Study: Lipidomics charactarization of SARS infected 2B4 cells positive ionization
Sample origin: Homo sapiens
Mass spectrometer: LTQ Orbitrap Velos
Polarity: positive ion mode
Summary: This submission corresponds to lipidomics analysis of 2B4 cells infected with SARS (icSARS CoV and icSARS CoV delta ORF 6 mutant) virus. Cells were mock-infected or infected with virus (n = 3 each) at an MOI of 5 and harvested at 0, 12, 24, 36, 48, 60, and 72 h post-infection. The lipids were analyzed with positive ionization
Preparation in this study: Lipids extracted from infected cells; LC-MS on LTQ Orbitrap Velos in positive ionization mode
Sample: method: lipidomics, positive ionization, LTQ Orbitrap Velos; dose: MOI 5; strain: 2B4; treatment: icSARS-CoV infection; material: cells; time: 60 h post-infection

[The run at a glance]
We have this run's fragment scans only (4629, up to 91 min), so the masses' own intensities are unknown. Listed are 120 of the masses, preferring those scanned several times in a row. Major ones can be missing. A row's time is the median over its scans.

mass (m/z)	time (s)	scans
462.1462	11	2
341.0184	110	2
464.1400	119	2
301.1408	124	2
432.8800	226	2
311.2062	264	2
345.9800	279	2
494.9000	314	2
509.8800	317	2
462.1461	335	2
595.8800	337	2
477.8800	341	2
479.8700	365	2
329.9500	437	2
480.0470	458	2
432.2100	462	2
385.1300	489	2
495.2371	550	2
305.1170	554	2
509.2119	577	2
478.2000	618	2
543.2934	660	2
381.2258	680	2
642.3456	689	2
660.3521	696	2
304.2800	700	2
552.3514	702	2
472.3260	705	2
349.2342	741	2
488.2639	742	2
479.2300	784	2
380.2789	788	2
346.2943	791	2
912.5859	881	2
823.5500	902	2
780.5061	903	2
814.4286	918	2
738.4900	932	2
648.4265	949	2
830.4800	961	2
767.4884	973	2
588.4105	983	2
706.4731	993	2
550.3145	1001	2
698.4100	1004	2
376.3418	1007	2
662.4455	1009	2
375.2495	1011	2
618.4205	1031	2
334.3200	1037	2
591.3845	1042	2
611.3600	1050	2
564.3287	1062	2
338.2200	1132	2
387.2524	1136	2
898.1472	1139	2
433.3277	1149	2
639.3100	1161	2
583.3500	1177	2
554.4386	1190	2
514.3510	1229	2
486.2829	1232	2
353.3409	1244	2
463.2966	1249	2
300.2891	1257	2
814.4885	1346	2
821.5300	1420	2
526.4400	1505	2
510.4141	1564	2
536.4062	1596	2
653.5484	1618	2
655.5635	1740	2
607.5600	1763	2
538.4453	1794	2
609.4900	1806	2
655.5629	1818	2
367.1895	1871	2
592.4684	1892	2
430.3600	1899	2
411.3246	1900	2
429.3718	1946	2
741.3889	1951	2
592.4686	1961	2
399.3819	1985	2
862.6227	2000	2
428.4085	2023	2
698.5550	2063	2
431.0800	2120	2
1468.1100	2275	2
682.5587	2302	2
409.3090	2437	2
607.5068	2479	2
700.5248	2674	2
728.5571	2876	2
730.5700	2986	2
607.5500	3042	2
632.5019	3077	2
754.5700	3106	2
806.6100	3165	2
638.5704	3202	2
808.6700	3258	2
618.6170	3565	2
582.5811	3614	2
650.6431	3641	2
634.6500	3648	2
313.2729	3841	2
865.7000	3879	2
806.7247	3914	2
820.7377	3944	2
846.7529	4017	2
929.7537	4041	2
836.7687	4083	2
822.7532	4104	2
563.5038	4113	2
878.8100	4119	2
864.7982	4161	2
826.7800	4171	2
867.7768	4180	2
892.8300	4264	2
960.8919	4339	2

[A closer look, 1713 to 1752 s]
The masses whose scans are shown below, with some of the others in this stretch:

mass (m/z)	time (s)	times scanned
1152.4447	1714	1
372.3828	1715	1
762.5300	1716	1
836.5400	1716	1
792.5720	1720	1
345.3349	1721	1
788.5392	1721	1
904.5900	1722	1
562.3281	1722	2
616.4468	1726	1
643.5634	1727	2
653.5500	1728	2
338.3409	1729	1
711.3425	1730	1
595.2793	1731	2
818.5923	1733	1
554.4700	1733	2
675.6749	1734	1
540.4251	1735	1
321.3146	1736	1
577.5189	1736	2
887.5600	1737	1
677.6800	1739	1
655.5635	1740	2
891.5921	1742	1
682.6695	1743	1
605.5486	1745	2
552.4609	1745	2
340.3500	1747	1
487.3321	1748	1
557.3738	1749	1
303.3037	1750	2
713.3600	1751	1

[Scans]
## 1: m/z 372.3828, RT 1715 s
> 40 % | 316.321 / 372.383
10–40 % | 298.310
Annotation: Composition C23H50NO2+; not identified further. Estimated probability 0.99.
Peak formulas, by exact mass:
  298.310: C19H40NO+
  316.321: C19H42NO2+
  372.383: C23H50NO2+ (precursor)

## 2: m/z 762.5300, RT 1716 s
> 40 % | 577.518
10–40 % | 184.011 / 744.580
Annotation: PS 34:1, C40H76NO10P, [M+H]+; phosphatidylserine by its class-specific fragments.
Peak formulas, by exact mass:
  577.518: C37H69O4+

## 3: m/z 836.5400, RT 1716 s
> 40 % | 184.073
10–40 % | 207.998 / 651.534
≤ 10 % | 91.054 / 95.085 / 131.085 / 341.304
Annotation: [M+H]+ of PS 40:6, C46H78NO10P. Estimated probability 0.98.
Peak formulas, by exact mass:
  91.054: C7H7+
  95.085: C7H11+
  131.085: C10H11+
  184.073: C5H15NO4P+
  341.304: C21H41O3+

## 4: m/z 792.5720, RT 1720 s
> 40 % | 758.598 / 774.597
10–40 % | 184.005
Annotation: Ion formula probably C42H83NO10P+. This scan alone may not settle the call. Some main peaks are unassigned, so the spectrum may be mixed.

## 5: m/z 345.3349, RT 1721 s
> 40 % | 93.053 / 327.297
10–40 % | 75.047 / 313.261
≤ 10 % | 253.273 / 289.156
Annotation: Ion formula probably C21H45O3+. This scan alone may not settle the call. Some main peaks are unassigned, so the spectrum may be mixed.

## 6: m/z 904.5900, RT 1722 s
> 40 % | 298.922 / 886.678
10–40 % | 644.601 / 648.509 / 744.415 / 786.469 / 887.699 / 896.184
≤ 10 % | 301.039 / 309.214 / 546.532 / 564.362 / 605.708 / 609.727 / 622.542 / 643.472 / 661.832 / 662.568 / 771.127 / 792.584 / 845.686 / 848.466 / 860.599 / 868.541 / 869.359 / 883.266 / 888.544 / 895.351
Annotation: Ion formula probably C47H87NO13P+. This scan alone may not settle the call. Some main peaks are unassigned, so the spectrum may be mixed.

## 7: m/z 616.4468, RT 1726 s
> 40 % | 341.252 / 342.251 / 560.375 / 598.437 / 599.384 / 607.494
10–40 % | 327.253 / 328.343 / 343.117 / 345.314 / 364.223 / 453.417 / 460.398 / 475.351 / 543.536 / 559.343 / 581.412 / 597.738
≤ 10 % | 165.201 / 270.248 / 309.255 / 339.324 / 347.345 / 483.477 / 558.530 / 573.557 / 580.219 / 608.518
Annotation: Neutral losses: H2O to 598.437, H2O + NH3 to 581.412.

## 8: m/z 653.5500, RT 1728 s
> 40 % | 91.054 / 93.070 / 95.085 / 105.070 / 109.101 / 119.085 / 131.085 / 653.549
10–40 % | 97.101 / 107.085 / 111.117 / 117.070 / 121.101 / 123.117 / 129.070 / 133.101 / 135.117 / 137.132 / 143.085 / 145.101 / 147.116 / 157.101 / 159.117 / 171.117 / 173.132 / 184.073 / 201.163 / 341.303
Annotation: Composition C43H73O4+; not identified further. Estimated probability 0.98.
Peak formulas, by exact mass:
  91.054: C7H7+
  93.070: C7H9+
  95.085: C7H11+
  97.101: C7H13+
  105.070: C8H9+
  107.085: C8H11+
  109.101: C8H13+
  111.117: C8H15+
  117.070: C9H9+
  119.085: C9H11+
  121.101: C9H13+
  123.117: C9H15+
  129.070: C10H9+
  131.085: C10H11+
  133.101: C10H13+
  135.117: C10H15+
  137.132: C10H17+
  143.085: C11H11+
  145.101: C11H13+
  147.116: C11H15+
  157.101: C12H13+
  159.117: C12H15+
  171.117: C13H15+
  173.132: C13H17+
  201.163: C15H21+
  341.303: C21H41O3+
  653.549: C43H73O4+ (precursor)

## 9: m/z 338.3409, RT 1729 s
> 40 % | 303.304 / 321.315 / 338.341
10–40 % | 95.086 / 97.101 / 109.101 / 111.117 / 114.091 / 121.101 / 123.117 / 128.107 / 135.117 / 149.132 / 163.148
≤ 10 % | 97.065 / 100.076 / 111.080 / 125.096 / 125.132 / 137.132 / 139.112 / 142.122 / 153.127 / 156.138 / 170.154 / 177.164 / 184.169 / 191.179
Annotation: Ion C22H44NO+, likely [M+H]+ of C22H43NO; structure open. Estimated probability 0.97.
Peak formulas, by exact mass:
  95.086: C7H11+
  97.065: C6H9O+
  97.101: C7H13+
  100.076: C5H10NO+
  109.101: C8H13+
  111.080: C7H11O+
  111.117: C8H15+
  114.091: C6H12NO+
  121.101: C9H13+
  123.117: C9H15+
  125.096: C8H13O+
  125.132: C9H17+
  128.107: C7H14NO+
  135.117: C10H15+
  137.132: C10H17+
  139.112: C9H15O+
  142.122: C8H16NO+
  149.132: C11H17+
  153.127: C10H17O+
  156.138: C9H18NO+
  163.148: C12H19+
  170.154: C10H20NO+
  177.164: C13H21+
  184.169: C11H22NO+
  303.304: C22H39+
  321.315: C22H41O+
  338.341: C22H44NO+ (precursor)

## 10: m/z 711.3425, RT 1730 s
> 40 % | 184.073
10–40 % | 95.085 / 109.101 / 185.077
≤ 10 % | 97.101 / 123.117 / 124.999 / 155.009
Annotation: Low-mass fragments fit 123.117 C9H15+, 109.101 C8H13+, 97.101 C7H13+, 95.085 C7H11+.

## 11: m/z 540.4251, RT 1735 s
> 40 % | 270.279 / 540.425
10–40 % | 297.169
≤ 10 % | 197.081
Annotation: Ion formula probably C31H58NO6+. This scan alone may not settle the call. Estimated probability 0.73.
Peak formulas, by exact mass:
  197.081: C10H13O4+
  270.279: C17H36NO+
  297.169: C16H25O5+
  540.425: C31H58NO6+ (precursor)

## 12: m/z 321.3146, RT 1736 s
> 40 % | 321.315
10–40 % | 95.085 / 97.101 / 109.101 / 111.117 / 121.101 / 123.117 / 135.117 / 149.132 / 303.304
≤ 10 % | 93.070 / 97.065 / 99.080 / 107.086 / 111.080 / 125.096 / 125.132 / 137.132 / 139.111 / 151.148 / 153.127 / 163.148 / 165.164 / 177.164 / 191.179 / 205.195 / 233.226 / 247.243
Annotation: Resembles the [M+H-H2O]+ spectrum of Lactobacillic acid (CCCCCCC1CC1CCCCCCCCCC(=O)O, m/z 279.2682); the precursor differs by +C3H6. Ion formula C22H41O+.
Peak formulas, by exact mass:
  93.070: C7H9+
  95.085: C7H11+
  97.065: C6H9O+
  97.101: C7H13+
  99.080: C6H11O+
  107.086: C8H11+
  109.101: C8H13+
  111.080: C7H11O+
  111.117: C8H15+
  121.101: C9H13+
  123.117: C9H15+
  125.096: C8H13O+
  125.132: C9H17+
  135.117: C10H15+
  137.132: C10H17+
  139.111: C9H15O+
  149.132: C11H17+
  151.148: C11H19+
  153.127: C10H17O+
  163.148: C12H19+
  165.164: C12H21+
  177.164: C13H21+
  191.179: C14H23+
  205.195: C15H25+
  233.226: C17H29+
  303.304: C22H39+
  321.315: C22H41O+ (precursor)

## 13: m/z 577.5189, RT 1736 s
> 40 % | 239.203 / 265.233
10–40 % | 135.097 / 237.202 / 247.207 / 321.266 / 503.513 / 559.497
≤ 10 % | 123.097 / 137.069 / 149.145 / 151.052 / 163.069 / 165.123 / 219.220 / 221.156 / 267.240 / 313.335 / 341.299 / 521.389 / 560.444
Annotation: Composition C37H69O4+; not identified further. This scan alone may not settle the call.

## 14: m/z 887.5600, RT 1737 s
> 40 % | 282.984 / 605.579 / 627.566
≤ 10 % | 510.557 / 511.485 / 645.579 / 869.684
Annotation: Ion formula probably C47H84O13P+. Another ion of the same compound would help confirm this. Estimated probability 0.57.
Peak formulas, by exact mass:
  282.984: C7H8O10P+
  511.485: C36H63O+
  645.579: C42H77O4+

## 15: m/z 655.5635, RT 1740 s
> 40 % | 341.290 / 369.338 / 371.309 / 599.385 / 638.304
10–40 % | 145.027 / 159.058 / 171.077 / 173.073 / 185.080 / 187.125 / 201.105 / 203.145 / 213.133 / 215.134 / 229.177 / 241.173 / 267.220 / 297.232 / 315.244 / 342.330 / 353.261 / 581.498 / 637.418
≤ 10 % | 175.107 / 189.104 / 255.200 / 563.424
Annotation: Composition C43H75O4+; not identified further. This scan alone may not settle the call. Some main peaks are unassigned, so the spectrum may be mixed.

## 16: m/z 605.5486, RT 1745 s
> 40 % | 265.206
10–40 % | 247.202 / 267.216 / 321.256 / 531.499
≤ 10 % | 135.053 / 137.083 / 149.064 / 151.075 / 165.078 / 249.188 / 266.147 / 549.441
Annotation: Composition C39H73O4+; not identified further. This scan alone may not settle the call.

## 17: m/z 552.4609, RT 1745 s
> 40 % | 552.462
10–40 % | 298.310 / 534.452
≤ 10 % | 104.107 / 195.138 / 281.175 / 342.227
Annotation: Ion formula probably C33H62NO5+. This scan alone may not settle the call. Estimated probability 0.76.
Peak formulas, by exact mass:
  104.107: C5H14NO+
  195.138: C12H19O2+
  281.175: C16H25O4+
  298.310: C19H40NO+
  342.227: C18H32NO5+
  534.452: C33H60NO4+
  552.462: C33H62NO5+ (precursor)

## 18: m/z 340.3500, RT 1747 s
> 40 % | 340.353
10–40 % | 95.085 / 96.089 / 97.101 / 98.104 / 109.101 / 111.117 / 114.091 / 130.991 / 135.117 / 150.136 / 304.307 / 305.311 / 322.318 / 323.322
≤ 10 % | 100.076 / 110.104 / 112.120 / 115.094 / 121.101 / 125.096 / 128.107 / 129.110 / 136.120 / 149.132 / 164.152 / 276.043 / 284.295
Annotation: Low-mass fragments fit 135.117 C10H15+, 128.107 C7H14NO+, 125.096 C8H13O+, 121.101 C9H13+, 114.091 C6H12NO+, 111.117 C8H15+, 109.101 C8H13+, 100.076 C5H10NO+, 97.101 C7H13+, 95.085 C7H11+.

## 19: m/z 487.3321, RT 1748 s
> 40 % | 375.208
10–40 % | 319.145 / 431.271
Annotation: Ion C30H48O3P+, likely [M+H]+ of C30H47O3P; structure open. Estimated probability 0.97.
Chance of each structure for C30H47O3P [M+H]+:
  CCP(=O)(Oc1ccc(C(C)(C)C)cc1C(C)(C)C)Oc1ccc(C(C)(C)C)cc1C(C)(C)C (in silico) 0.08
  bis(2,4-ditert-butyl-6-methylphenyl) hydrogen phosphite, Cc1cc(C(C)(C)C)cc(C(C)(C)C)c1OP(O)Oc1c(C)cc(C(C)(C)C)cc1C(C)(C)C 0.06
  bis(2,4-ditert-butylphenyl) ethyl phosphite, CCOP(Oc1ccc(C(C)(C)C)cc1C(C)(C)C)Oc1ccc(C(C)(C)C)cc1C(C)(C)C 0.04
  bis(2,6-ditert-butyl-4-methylphenyl) hydrogen phosphite, Cc1cc(C(C)(C)C)c(OP(O)Oc2c(C(C)(C)C)cc(C)cc2C(C)(C)C)c(C(C)(C)C)c1 0.04
  other 0.78
Peak formulas, by exact mass:
  319.145: C18H24O3P+
  375.208: C22H32O3P+
  431.271: C26H40O3P+

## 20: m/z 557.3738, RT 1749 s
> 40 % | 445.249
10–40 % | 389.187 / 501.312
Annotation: Neutral losses: C4H8 to 501.312. Tentative formulas, best first: C34H54O4P+ 0.42.

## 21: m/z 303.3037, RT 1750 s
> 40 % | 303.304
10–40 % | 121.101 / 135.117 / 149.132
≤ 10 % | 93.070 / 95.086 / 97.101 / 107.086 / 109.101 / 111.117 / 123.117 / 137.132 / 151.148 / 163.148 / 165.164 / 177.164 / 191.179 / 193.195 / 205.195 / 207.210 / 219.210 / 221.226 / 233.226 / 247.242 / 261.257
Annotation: Composition C22H39+; not identified further. Estimated probability 1.00.
Chance of each structure for C22H38 [M+H]+:
  CCC=CCC=CCC=CCC=CCCCCCCCCC (in silico) 0.11
  other 0.89
Peak formulas, by exact mass:
  93.070: C7H9+
  95.086: C7H11+
  97.101: C7H13+
  107.086: C8H11+
  109.101: C8H13+
  111.117: C8H15+
  121.101: C9H13+
  123.117: C9H15+
  135.117: C10H15+
  137.132: C10H17+
  149.132: C11H17+
  151.148: C11H19+
  163.148: C12H19+
  165.164: C12H21+
  177.164: C13H21+
  191.179: C14H23+
  193.195: C14H25+
  205.195: C15H25+
  207.210: C15H27+
  219.210: C16H27+
  221.226: C16H29+
  233.226: C17H29+
  247.242: C18H31+
  261.257: C19H33+
  303.304: C22H39+ (precursor)

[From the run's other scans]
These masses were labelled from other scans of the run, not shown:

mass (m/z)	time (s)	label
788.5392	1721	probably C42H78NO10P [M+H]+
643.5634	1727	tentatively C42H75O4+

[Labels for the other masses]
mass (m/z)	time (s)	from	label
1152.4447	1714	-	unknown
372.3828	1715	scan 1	C23H50NO2+
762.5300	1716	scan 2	PS 34:1, C40H76NO10P [M+H]+
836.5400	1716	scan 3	PS 40:6, C46H78NO10P [M+H]+
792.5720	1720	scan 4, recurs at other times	tentatively C42H83NO10P+ (the spectrum may be mixed) (perhaps background, or a peak's tail)
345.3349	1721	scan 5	tentatively C21H45O3+ (the spectrum may be mixed)
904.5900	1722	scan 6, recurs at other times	tentatively C47H87NO13P+ (the spectrum may be mixed) (perhaps background, or a peak's tail)
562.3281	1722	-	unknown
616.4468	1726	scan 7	unknown
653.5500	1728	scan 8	C43H73O4+
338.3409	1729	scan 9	probably C22H43NO [M+H]+
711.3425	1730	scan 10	unknown
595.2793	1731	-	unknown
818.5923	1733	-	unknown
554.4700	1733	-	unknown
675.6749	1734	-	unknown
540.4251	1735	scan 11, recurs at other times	tentatively C31H58NO6+ (perhaps background, or a peak's tail)
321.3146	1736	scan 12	C22H41O+
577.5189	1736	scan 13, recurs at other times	probably C37H69O4+ (perhaps background, or a peak's tail)
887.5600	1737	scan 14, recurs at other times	tentatively C47H84O13P+ (perhaps background, or a peak's tail)
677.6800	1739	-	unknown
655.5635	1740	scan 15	probably C43H75O4+ (the spectrum may be mixed)
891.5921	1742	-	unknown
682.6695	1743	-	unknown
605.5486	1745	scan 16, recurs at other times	probably C39H73O4+ (perhaps background, or a peak's tail)
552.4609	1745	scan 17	tentatively C33H62NO5+
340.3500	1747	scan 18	unknown
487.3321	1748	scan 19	probably C30H47O3P [M+H]+
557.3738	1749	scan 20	unknown
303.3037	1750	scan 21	C22H39+
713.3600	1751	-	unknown